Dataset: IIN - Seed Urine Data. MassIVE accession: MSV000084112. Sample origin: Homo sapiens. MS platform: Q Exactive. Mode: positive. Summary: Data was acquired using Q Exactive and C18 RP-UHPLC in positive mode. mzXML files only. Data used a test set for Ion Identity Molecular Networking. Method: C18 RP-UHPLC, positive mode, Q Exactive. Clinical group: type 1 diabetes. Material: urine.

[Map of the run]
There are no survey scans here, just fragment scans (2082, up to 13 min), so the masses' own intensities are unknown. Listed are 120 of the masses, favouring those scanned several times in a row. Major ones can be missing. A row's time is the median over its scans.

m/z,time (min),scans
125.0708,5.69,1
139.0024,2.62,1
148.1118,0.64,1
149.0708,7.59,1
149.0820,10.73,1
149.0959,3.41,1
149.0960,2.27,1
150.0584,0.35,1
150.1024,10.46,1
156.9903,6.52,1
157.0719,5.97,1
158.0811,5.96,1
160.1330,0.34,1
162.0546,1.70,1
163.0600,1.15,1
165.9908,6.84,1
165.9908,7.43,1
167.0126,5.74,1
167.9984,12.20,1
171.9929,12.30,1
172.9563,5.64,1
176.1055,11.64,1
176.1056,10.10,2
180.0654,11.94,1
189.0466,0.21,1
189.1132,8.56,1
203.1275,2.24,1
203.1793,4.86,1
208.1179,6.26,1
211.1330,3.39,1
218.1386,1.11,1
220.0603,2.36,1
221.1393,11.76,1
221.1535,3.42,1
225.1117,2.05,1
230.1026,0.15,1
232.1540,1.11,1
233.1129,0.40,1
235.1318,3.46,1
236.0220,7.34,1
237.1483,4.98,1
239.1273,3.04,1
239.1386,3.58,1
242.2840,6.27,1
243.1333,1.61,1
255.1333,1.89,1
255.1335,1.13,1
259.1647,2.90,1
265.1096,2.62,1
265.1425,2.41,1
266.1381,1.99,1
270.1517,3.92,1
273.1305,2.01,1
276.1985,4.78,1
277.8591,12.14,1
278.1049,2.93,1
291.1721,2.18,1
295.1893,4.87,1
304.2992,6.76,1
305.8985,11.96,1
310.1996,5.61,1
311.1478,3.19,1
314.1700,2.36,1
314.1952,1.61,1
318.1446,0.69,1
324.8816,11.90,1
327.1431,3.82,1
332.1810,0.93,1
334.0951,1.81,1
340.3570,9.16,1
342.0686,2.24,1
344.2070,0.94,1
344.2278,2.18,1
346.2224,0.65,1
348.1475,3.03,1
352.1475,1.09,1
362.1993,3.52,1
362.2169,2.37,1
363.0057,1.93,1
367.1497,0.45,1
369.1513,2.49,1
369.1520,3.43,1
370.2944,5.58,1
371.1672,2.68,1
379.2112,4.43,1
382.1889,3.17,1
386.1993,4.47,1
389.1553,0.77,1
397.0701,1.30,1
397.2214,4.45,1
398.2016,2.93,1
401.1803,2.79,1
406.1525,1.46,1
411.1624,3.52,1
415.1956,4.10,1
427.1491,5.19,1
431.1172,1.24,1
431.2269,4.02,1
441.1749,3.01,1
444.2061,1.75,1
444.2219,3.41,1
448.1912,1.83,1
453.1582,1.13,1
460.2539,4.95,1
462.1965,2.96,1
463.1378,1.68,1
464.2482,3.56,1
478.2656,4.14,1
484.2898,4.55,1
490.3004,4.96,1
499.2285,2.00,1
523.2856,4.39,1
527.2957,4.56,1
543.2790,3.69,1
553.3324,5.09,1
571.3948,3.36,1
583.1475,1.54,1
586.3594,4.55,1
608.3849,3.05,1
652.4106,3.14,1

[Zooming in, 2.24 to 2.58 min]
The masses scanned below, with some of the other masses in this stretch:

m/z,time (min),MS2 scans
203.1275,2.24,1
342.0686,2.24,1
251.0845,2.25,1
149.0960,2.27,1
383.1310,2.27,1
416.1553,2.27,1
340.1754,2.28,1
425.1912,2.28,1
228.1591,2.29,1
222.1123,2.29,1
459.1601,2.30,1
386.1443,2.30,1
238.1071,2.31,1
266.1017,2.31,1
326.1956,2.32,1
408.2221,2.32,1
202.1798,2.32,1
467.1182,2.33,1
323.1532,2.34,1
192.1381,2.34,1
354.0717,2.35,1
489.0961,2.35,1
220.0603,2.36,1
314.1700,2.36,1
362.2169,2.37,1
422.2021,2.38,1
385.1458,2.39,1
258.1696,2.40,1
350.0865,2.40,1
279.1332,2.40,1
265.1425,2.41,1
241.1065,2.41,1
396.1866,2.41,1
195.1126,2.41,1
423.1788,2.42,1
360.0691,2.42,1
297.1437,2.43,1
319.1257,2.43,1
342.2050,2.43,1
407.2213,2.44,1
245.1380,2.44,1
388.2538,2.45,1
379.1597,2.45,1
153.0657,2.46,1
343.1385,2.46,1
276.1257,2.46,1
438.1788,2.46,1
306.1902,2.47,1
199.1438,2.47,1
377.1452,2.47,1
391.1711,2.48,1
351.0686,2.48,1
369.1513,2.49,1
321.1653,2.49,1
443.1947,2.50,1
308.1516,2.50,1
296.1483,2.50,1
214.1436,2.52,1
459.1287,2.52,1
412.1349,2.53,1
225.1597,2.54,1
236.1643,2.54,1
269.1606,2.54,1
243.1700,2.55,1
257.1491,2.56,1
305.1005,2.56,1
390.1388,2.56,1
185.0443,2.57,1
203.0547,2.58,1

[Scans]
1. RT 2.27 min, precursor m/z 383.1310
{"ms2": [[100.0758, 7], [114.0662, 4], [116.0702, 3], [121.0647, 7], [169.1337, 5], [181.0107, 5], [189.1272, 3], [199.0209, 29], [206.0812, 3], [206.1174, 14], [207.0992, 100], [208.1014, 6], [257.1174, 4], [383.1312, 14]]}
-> Ion C16H24NaO9+, likely [M+Na]+ of C16H24O9; structure open. Confidence 0.98.
Peak formulas, by exact mass: 121.0647 = C8H9O+; 181.0107 = C6H6NaO5+; 199.0209 = C6H8NaO6+; 207.0992 = C10H16NaO3+; 383.1312 = C16H24NaO9+ (precursor)

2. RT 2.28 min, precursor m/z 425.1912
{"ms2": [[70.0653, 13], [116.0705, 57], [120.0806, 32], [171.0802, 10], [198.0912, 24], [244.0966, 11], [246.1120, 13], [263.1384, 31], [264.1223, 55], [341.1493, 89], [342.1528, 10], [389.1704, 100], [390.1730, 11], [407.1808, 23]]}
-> Ion C20H29N2O8+, likely [M+H]+ of C20H28N2O8; structure open. Confidence 0.95.
Chance of each structure for C20H28N2O8 [M+H]+: O=C(CNC(Cc1ccccc1)C(=O)N1CCCC1C(=O)O)C(O)C(O)C(O)CO (in silico), p=13%; O=C(O)C1CCCN1C(=O)C(Cc1ccccc1)NCC1(O)OC(CO)C(O)C1O (in silico), p=4%; something else, p=83%
Peak formulas, by exact mass: 70.0653 = C4H8N+; 116.0705 = C5H10NO2+; 120.0806 = C8H10N+; 171.0802 = C12H11O+; 198.0912 = C13H12NO+; 244.0966 = C14H14NO3+; 246.1120 = C14H16NO3+; 263.1384 = C14H19N2O3+; 264.1223 = C14H18NO4+; 341.1493 = C19H21N2O4+; 389.1704 = C20H25N2O6+ loss of 2 H2O; 407.1808 = C20H27N2O7+ loss of H2O

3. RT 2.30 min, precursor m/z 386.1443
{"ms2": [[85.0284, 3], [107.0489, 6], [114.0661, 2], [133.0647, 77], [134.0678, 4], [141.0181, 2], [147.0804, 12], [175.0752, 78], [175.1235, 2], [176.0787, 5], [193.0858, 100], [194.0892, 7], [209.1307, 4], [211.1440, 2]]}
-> Ion C17H24NO9+, likely [M+NH4]+ of C17H20O9; structure open. Confidence 0.98.
Peak formulas, by exact mass: 107.0489 = C7H7O+; 133.0647 = C9H9O+; 147.0804 = C10H11O+; 175.0752 = C11H11O2+; 193.0858 = C11H13O3+

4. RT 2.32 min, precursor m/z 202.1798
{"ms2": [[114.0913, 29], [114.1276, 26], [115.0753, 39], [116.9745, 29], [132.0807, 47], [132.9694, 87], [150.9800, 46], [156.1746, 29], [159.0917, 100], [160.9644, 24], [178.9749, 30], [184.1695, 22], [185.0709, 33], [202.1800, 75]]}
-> Ion C11H24NO2+, likely [M+H]+ of C11H23NO2; structure open. Much of the strong signal is not assigned to this ion.

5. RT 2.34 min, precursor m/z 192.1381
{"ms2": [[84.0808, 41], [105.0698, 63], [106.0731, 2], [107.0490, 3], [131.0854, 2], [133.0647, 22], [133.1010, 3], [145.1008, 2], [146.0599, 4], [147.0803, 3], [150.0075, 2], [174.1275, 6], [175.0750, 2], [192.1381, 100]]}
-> Ion formula C12H18NO+; adduct and structure open. Confidence 0.99.
Peak formulas, by exact mass: 84.0808 = C5H10N+; 105.0698 = C8H9+ loss of C4H9NO; 107.0490 = C7H7O+ loss of C5H11N; 133.0647 = C9H9O+ loss of C3H9N; 133.1010 = C10H13+ loss of C2H5NO; 147.0803 = C10H11O+ loss of C2H7N; 174.1275 = C12H16N+ loss of H2O; 192.1381 = C12H18NO+ (precursor)

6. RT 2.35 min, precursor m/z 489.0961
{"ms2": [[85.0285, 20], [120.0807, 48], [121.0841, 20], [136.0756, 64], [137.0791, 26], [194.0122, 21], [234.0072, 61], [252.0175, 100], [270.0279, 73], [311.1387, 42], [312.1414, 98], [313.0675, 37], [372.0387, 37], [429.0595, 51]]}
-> By mass alone: 136.0756 C8H10NO+, 120.0807 C8H10N+, 85.0285 C4H5O2+. Commonly read as 136.0756 (tyrosine immonium), 120.0807 (phenylalanine immonium), though other structures fit.

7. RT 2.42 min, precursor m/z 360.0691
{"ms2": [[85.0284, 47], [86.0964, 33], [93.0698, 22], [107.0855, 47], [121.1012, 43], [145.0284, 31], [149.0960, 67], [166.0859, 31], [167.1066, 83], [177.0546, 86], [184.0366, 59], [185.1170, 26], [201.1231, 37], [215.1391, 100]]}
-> Ion C15H15NNaO8+, likely [M+Na]+ of C15H15NO8; structure open. Confidence 0.81.
Peak formulas, by exact mass: 85.0284 = C4H5O2+; 93.0698 = C7H9+; 107.0855 = C8H11+; 121.1012 = C9H13+; 145.0284 = C9H5O2+; 149.0960 = C10H13O+; 166.0859 = C9H12NO2+; 177.0546 = C10H9O3+; 184.0366 = C9H7NNaO2+

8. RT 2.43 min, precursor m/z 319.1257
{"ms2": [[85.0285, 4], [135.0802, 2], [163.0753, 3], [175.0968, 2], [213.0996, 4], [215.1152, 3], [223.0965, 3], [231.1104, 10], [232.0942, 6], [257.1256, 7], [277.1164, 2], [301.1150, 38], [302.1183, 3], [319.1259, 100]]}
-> Ion C14H20N2NaO5+, likely [M+Na]+ of C14H20N2O5; structure open. Confidence 0.85.
Chance of each structure for C14H20N2O5 [M+Na]+: CC(=O)NC(CCCCn1c(C=O)ccc1CO)C(=O)O (in silico), p=13%; CC=CC1CC(C(=O)O)N2C(=O)CC(O)C(NC(C)=O)C12, p=10%; something else, p=77%
Peak formulas, by exact mass: 85.0285 = C4H5O2+; 135.0802 = C9H11O+; 163.0753 = C10H11O2+; 175.0968 = C8H15O4+; 213.0996 = C11H14N2NaO+; 215.1152 = C11H16N2NaO+; 223.0965 = C12H15O4+ loss of C2H5N2NaO; 231.1104 = C11H16N2NaO2+ loss of C3H4O3; 232.0942 = C11H15NNaO3+ loss of C3H5NO2; 257.1256 = C13H18N2NaO2+ loss of CH2O3; 277.1164 = C12H18N2NaO4+ loss of C2H2O; 301.1150 = C14H18N2NaO4+ loss of H2O; 319.1259 = C14H20N2NaO5+ (precursor)

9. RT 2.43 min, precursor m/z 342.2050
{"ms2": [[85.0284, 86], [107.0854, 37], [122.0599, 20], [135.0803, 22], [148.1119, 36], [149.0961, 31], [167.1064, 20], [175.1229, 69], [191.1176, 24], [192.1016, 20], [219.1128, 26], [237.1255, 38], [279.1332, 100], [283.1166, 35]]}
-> By mass alone: 149.0961 C10H13O+, 148.1119 C10H14N+, 135.0803 C9H11O+, 122.0599 C7H8NO+, 107.0854 C8H11+, 85.0284 C4H5O2+.

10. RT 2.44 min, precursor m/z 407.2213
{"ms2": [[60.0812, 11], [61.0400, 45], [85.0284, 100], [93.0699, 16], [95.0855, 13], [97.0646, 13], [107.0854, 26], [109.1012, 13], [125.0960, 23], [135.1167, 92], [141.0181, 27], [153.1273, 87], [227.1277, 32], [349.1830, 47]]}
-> Ion C18H35N2O6S+, likely [M+H]+ of C18H34N2O6S; structure open. This scan alone may not settle the call. Confidence 0.77.
Chance of each structure for C18H34N2O6S [M+H]+: CCCCCC(CC(=O)OC(CC(=O)[O-])C[N+](C)(C)C)SCC(N)C(=O)O (in silico), p=13%; something else, p=87%
Peak formulas, by exact mass: 60.0812 = C3H10N+; 85.0284 = C4H5O2+; 93.0699 = C7H9+; 95.0855 = C7H11+; 97.0646 = C6H9O+; 107.0854 = C8H11+; 109.1012 = C8H13+; 125.0960 = C8H13O+; 135.1167 = C10H15+; 141.0181 = C6H5O4+; 153.1273 = C10H17O+; 227.1277 = C12H19O4+

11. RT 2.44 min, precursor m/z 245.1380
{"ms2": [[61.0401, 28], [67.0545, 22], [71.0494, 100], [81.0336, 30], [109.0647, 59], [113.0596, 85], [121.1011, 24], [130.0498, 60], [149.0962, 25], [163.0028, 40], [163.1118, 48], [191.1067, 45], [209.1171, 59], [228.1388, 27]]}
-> Ion C12H21O5+, likely [M+H]+ of C12H20O5; structure open. Confidence 0.89.
Peak formulas, by exact mass: 67.0545 = C5H7+; 71.0494 = C4H7O+; 81.0336 = C5H5O+; 109.0647 = C7H9O+; 113.0596 = C6H9O2+; 121.1011 = C9H13+; 149.0962 = C10H13O+; 163.1118 = C11H15O+; 191.1067 = C12H15O2+ loss of 3 H2O; 209.1171 = C12H17O3+ loss of 2 H2O

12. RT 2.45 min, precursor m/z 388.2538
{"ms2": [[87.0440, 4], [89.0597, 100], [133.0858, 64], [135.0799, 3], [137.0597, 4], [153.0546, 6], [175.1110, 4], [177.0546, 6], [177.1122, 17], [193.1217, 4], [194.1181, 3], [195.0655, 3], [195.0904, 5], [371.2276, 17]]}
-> [M+NH4]+ of C16H34O9, probably Octaethylene glycol, OCCOCCOCCOCCOCCOCCOCCOCCO. Confidence 0.87.
Chance of each structure for C16H34O9 [M+NH4]+: Octaethylene glycol, OCCOCCOCCOCCOCCOCCOCCOCCO, p=87%; something else, p=13%
Peak formulas, by exact mass: 87.0440 = C4H7O2+; 89.0597 = C4H9O2+ from *CCOCCO; 133.0858 = C6H13O3+ from *CCOCCOCCO; 137.0597 = C8H9O2+; 153.0546 = C8H9O3+; 175.1110 = C12H15O+; 177.0546 = C10H9O3+; 177.1122 = C8H17O4+ from *CCOCCOCCOCCO; 193.1217 = C12H17O2+; 371.2276 = C16H35O9+ loss of NH3

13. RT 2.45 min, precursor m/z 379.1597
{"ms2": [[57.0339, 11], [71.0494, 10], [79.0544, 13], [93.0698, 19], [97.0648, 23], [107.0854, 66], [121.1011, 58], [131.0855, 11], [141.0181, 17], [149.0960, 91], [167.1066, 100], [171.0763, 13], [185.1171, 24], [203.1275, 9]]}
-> Ion formula C16H27O10+; adduct and structure open. Confidence 0.98.
Peak formulas, by exact mass: 57.0339 = C3H5O+; 71.0494 = C4H7O+; 79.0544 = C6H7+; 93.0698 = C7H9+; 97.0648 = C6H9O+; 107.0854 = C8H11+; 121.1011 = C9H13+; 131.0855 = C10H11+; 141.0181 = C6H5O4+; 149.0960 = C10H13O+; 167.1066 = C10H15O2+; 185.1171 = C10H17O3+; 203.1275 = C10H19O4+

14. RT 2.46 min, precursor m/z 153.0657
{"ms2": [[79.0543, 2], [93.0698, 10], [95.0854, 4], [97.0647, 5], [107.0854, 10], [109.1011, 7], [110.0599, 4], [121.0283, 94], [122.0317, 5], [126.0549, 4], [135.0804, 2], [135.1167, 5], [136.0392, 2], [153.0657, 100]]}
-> Ion formula C7H9N2O2+; adduct and structure open. This scan alone may not settle the call.

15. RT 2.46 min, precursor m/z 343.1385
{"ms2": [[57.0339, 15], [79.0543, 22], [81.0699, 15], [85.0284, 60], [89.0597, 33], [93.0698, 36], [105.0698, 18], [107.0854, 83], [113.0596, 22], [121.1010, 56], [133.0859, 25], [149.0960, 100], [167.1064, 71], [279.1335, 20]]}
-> Ion formula C16H23O8+; adduct and structure open. Confidence 0.98.
Peak formulas, by exact mass: 57.0339 = C3H5O+; 79.0543 = C6H7+; 81.0699 = C6H9+; 85.0284 = C4H5O2+; 89.0597 = C4H9O2+; 93.0698 = C7H9+; 105.0698 = C8H9+; 107.0854 = C8H11+; 113.0596 = C6H9O2+; 121.1010 = C9H13+; 133.0859 = C6H13O3+; 149.0960 = C10H13O+; 167.1064 = C10H15O2+

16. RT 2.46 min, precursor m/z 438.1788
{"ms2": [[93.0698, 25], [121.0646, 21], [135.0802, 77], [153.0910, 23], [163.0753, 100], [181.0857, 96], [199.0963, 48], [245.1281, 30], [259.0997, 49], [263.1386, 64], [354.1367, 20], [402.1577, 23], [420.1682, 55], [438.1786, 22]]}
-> Tentative formulas, best first: C21H29ClN3O5+ 0.45; C20H29N3O6P+ 0.41. Neutral losses: H2O to 420.1682, 2 H2O to 402.1577. By mass alone: 135.0802 C9H11O+, 121.0646 C8H9O+, 93.0698 C7H9+.

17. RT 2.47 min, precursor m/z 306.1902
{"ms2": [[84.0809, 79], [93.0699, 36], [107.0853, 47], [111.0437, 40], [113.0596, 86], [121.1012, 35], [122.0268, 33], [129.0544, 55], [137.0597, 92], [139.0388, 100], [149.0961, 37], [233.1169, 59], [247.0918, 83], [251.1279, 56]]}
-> By mass alone: 149.0961 C10H13O+, 129.0544 C6H9O3+, 121.1012 C9H13+, 113.0596 C6H9O2+, 107.0853 C8H11+, 93.0699 C7H9+, 84.0809 C5H10N+. Commonly read as 84.0809 (lysine or pipecolate immonium), though other structures fit.

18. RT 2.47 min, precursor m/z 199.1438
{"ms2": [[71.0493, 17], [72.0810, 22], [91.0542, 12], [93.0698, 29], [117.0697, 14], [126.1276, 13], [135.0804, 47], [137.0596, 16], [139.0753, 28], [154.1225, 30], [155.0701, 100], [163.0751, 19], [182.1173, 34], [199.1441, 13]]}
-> Ion formula probably C10H19N2O2+. Confidence 0.59.
Peak formulas, by exact mass: 71.0493 = C4H7O+; 72.0810 = C4H10N+; 91.0542 = C7H7+; 93.0698 = C7H9+; 117.0697 = C9H9+; 126.1276 = C8H16N+ loss of C2H3NO2; 135.0804 = C9H11O+; 139.0753 = C8H11O2+ loss of C2H8N2; 154.1225 = C9H16NO+ loss of CH3NO; 182.1173 = C10H16NO2+ loss of NH3; 199.1441 = C10H19N2O2+ (precursor)

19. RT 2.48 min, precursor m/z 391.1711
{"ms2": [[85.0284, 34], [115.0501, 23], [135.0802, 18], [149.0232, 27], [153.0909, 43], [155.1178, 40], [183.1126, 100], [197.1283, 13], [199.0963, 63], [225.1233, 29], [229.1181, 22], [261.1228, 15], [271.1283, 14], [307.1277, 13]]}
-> Tentative formulas, best first: C16H27N2O9+ 0.52. Under C16H27N2O9+: fragment formulas: 307.1277 C15H19N2O5+, 271.1283 C12H19N2O5+, 261.1228 C14H17N2O3+, 229.1181 C10H17N2O4+, 225.1233 C11H17N2O3+, 199.0963 C10H15O4+, 197.1283 C10H17N2O2+, 183.1126 C9H15N2O2+, 155.1178 C8H15N2O+, 153.0909 C9H13O2+, 149.0232 C8H5O3+, 135.0802 C9H11O+, 115.0501 C4H7N2O2+, 85.0284 C4H5O2+. Neutral losses: C6H10O5 to 229.1181.

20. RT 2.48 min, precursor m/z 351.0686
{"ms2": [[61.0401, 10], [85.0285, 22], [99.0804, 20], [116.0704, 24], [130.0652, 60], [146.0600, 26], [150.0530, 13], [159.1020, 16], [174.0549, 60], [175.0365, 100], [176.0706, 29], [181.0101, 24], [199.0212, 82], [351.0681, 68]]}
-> Neutral losses: C6H8O6 to 175.0365. By mass alone: 130.0652 C9H8N+, 116.0704 C5H10NO2+, 99.0804 C6H11O+, 85.0285 C4H5O2+. Commonly read as 130.0652 (indole methylene), though other structures fit.

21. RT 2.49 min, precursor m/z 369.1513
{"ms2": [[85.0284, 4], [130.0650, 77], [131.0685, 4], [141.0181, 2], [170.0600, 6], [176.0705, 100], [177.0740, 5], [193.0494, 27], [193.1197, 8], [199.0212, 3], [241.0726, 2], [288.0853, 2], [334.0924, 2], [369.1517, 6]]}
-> Ion C16H26NaO8+, likely [M+Na]+ of C16H26O8; structure open. Much of the strong signal is not assigned to this ion.

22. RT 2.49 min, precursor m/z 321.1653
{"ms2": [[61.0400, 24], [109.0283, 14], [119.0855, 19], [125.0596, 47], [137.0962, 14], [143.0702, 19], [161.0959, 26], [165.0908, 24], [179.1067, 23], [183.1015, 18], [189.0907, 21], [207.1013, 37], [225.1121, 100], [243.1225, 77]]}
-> Ion formula probably C13H25N2O7+. This ion alone may not settle the call. Confidence 0.74.
Peak formulas, by exact mass: 109.0283 = C6H5O2+; 119.0855 = C9H11+; 125.0596 = C7H9O2+; 137.0962 = C9H13O+; 143.0702 = C7H11O3+; 161.0959 = C11H13O+; 165.0908 = C10H13O2+; 179.1067 = C11H15O2+; 183.1015 = C10H15O3+; 189.0907 = C12H13O2+; 207.1013 = C12H15O3+; 225.1121 = C12H17O4+; 243.1225 = C12H19O5+ loss of CH6N2O2

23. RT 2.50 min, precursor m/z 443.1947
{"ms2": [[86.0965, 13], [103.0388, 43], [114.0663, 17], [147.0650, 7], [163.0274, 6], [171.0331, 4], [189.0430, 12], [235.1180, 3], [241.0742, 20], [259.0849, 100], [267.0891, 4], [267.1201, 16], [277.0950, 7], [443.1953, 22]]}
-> By mass alone: 114.0663 C4H8N3O+, 103.0388 C4H7O3+, 86.0965 C5H12N+.

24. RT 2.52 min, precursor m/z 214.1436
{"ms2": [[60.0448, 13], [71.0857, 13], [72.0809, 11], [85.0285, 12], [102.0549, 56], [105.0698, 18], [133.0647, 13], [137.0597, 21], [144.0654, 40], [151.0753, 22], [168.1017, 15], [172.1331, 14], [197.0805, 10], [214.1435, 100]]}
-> Ion formula probably C11H20NO3+. Confidence 0.82.
Peak formulas, by exact mass: 60.0448 = C2H6NO+; 71.0857 = C5H11+; 72.0809 = C4H10N+; 85.0285 = C4H5O2+; 102.0549 = C4H8NO2+; 105.0698 = C8H9+; 133.0647 = C9H9O+; 137.0597 = C8H9O2+; 144.0654 = C6H10NO3+ loss of C5H10; 151.0753 = C9H11O2+; 168.1017 = C9H14NO2+ loss of C2H6O; 172.1331 = C9H18NO2+ loss of C2H2O; 214.1435 = C11H20NO3+ (precursor)

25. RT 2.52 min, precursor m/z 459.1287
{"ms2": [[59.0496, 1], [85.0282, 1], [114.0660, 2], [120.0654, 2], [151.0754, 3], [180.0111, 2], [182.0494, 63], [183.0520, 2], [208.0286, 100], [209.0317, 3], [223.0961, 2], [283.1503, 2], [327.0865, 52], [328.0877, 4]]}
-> [M+H]+ of C16H22N6O8S, probably CSc1nc(NC(=O)NC(C(=O)O)C(C)O)c2ncn(C3OC(CO)C(O)C3O)c2n1. Confidence 0.74.
Chance of each structure for C16H22N6O8S [M+H]+: CSc1nc(NC(=O)NC(C(=O)O)C(C)O)c2ncn(C3OC(CO)C(O)C3O)c2n1, p=74%; something else, p=26%
Peak formulas, by exact mass: 182.0494 = C6H8N5S+; 208.0286 = C7H6N5OS+; 327.0865 = C11H15N6O4S+ from *n1cnc2c(NC(=O)NC(C(=O)O)C(C)O)nc(SC)nc21

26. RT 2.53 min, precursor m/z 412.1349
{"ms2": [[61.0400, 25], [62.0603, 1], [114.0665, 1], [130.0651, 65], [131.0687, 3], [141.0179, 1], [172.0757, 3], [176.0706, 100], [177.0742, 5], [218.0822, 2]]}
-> Tentative formulas, best first: C17H22N3O9+ 0.85. Top candidate: [M+H]+ of C17H21N3O9. Under C17H22N3O9+: fragments: 176.0706 C10H10NO2+, 130.0651 C9H8N+.

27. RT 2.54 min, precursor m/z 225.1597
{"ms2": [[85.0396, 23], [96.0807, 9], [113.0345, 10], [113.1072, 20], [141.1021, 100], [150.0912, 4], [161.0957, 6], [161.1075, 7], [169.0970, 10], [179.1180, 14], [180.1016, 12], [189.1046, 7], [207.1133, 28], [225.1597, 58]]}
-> Ion C12H21N2O2+, likely [M+H]+ of C12H20N2O2; structure open. Confidence 0.78.
Peak formulas, by exact mass: 85.0396 = C3H5N2O+; 96.0807 = C6H10N+; 113.0345 = C4H5N2O2+; 113.1072 = C6H13N2+; 141.1021 = C7H13N2O+ loss of C5H8O; 150.0912 = C9H12NO+ loss of C3H9NO; 161.0957 = C11H13O+; 161.1075 = C10H13N2+; 169.0970 = C8H13N2O2+ loss of C4H8; 179.1180 = C10H15N2O+ loss of C2H6O; 180.1016 = C10H14NO2+ loss of C2H7N; 225.1597 = C12H21N2O2+ (precursor)

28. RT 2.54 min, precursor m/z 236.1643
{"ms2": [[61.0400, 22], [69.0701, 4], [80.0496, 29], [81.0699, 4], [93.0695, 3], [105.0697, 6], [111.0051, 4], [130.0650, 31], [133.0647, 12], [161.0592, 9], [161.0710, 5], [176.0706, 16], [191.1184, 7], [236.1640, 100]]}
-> Ion formula C14H22NO2+; adduct and structure open.

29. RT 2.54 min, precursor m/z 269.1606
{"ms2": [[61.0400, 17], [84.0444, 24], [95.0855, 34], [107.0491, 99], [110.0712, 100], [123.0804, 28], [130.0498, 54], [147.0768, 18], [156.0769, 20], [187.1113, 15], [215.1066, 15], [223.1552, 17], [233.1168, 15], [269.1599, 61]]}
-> Ion C12H21N4O3+, likely [M+H]+ of C12H20N4O3; structure open. Confidence 0.89. Likely class: Carboxylic acids and derivatives.
Peak formulas, by exact mass: 84.0444 = C4H6NO+; 95.0855 = C7H11+; 107.0491 = C7H7O+; 110.0712 = C5H8N3+; 123.0804 = C8H11O+; 130.0498 = C5H8NO3+; 147.0768 = C5H11N2O3+; 156.0769 = C6H10N3O2+; 223.1552 = C11H19N4O+ loss of CH2O2; 269.1599 = C12H21N4O3+ (precursor)

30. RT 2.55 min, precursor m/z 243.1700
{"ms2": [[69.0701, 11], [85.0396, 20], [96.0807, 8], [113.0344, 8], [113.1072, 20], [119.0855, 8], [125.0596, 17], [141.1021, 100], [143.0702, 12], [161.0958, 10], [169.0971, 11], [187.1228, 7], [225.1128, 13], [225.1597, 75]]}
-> Ion C12H23N2O3+, likely [M+H]+ of C12H22N2O3; structure open. Confidence 0.98.
Peak formulas, by exact mass: 69.0701 = C5H9+; 85.0396 = C3H5N2O+; 96.0807 = C6H10N+; 113.0344 = C4H5N2O2+; 113.1072 = C6H13N2+; 119.0855 = C9H11+; 125.0596 = C7H9O2+; 141.1021 = C7H13N2O+; 143.0702 = C7H11O3+; 161.0958 = C11H13O+; 169.0971 = C8H13N2O2+ loss of C4H10O; 225.1597 = C12H21N2O2+ loss of H2O

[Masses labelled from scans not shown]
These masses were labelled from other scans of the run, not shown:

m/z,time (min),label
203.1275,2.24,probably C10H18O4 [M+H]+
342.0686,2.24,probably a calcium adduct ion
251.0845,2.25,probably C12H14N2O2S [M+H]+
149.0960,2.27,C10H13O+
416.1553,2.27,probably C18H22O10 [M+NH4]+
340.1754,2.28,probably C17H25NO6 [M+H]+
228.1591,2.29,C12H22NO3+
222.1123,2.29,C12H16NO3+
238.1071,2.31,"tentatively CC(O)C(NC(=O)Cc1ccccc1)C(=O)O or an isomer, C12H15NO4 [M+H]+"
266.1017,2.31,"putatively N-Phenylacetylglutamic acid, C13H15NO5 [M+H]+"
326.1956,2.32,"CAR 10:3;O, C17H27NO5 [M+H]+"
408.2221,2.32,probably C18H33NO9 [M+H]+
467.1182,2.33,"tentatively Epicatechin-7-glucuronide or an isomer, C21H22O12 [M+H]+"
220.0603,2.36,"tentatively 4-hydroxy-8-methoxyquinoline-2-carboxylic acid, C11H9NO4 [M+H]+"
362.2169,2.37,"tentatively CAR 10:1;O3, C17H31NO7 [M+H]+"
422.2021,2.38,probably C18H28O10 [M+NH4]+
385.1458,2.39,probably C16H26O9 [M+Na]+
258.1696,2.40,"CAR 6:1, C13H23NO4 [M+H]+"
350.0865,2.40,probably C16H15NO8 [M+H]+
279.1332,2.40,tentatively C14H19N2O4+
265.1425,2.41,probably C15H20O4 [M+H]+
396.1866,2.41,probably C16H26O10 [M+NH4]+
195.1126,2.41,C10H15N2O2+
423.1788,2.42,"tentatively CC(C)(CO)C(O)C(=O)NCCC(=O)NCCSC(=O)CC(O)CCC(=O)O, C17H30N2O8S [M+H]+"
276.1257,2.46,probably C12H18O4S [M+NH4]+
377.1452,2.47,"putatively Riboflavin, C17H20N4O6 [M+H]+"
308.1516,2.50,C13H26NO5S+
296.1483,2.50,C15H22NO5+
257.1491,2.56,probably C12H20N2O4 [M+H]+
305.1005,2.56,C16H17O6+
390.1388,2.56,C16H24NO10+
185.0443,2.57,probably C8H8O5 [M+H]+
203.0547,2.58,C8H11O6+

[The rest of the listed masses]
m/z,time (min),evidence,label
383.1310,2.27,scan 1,probably C16H24O9 [M+Na]+
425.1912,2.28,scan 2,probably C20H28N2O8 [M+H]+
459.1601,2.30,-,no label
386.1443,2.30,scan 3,probably C17H20O9 [M+NH4]+
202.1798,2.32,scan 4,probably C11H23NO2 [M+H]+ (the spectrum may be mixed)
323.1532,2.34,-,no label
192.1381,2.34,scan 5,C12H18NO+
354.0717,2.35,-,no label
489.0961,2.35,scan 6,no label
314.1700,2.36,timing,probably [M+NH4]+ of the molecule that gives 319.1257 (C14H20N2O5)
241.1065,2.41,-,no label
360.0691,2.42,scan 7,probably C15H15NO8 [M+Na]+
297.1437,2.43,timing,probably [M+H]+ of the molecule that gives 319.1257 (C14H20N2O5)
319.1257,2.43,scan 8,probably C14H20N2O5 [M+Na]+
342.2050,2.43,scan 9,no label
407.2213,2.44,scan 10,probably C18H34N2O6S [M+H]+
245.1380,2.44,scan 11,probably C12H20O5 [M+H]+
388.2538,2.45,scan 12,"likely Octaethylene glycol, C16H34O9 [M+NH4]+, usually a lab contaminant"
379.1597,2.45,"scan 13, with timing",probably [M+H]+ of the molecule that gives 396.1866 (C16H26O10)
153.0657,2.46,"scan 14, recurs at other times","probably C7H9N2O2+ (perhaps background, or a peak's tail)"
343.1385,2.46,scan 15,C16H23O8+
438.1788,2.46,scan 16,no label
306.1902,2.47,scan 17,no label
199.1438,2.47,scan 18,tentatively C10H19N2O2+
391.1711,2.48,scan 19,no label
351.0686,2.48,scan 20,no label
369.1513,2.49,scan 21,probably C16H26O8 [M+Na]+ (the spectrum may be mixed)
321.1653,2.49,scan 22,tentatively C13H25N2O7+
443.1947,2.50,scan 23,no label
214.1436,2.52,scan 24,tentatively C11H20NO3+
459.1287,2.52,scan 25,"likely CSc1nc(NC(=O)NC(C(=O)O)C(C)O)c2ncn(C3OC(CO)C(O)C3O)c2n1, C16H22N6O8S [M+H]+"
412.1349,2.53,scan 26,no label
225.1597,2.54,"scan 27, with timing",probably [M+H-H2O]+ of the molecule that gives 243.1700 (C12H22N2O3)
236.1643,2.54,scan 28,probably C14H22NO2+
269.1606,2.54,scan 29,probably C12H20N4O3 [M+H]+
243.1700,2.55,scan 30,probably C12H22N2O3 [M+H]+

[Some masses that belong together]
- At 2.41 min, 2 masses probably come from one molecule, C16H26O10: 396.1866 [M+NH4]+ and 379.1597 [M+H]+.
- At 2.43 min, 3 masses probably come from one molecule, C14H20N2O5: 319.1257 [M+Na]+, 297.1437 [M+H]+ and 314.1700 [M+NH4]+.
- At 2.55 min, 2 masses probably come from one molecule, C12H22N2O3: 243.1700 [M+H]+ and 225.1597 [M+H-H2O]+.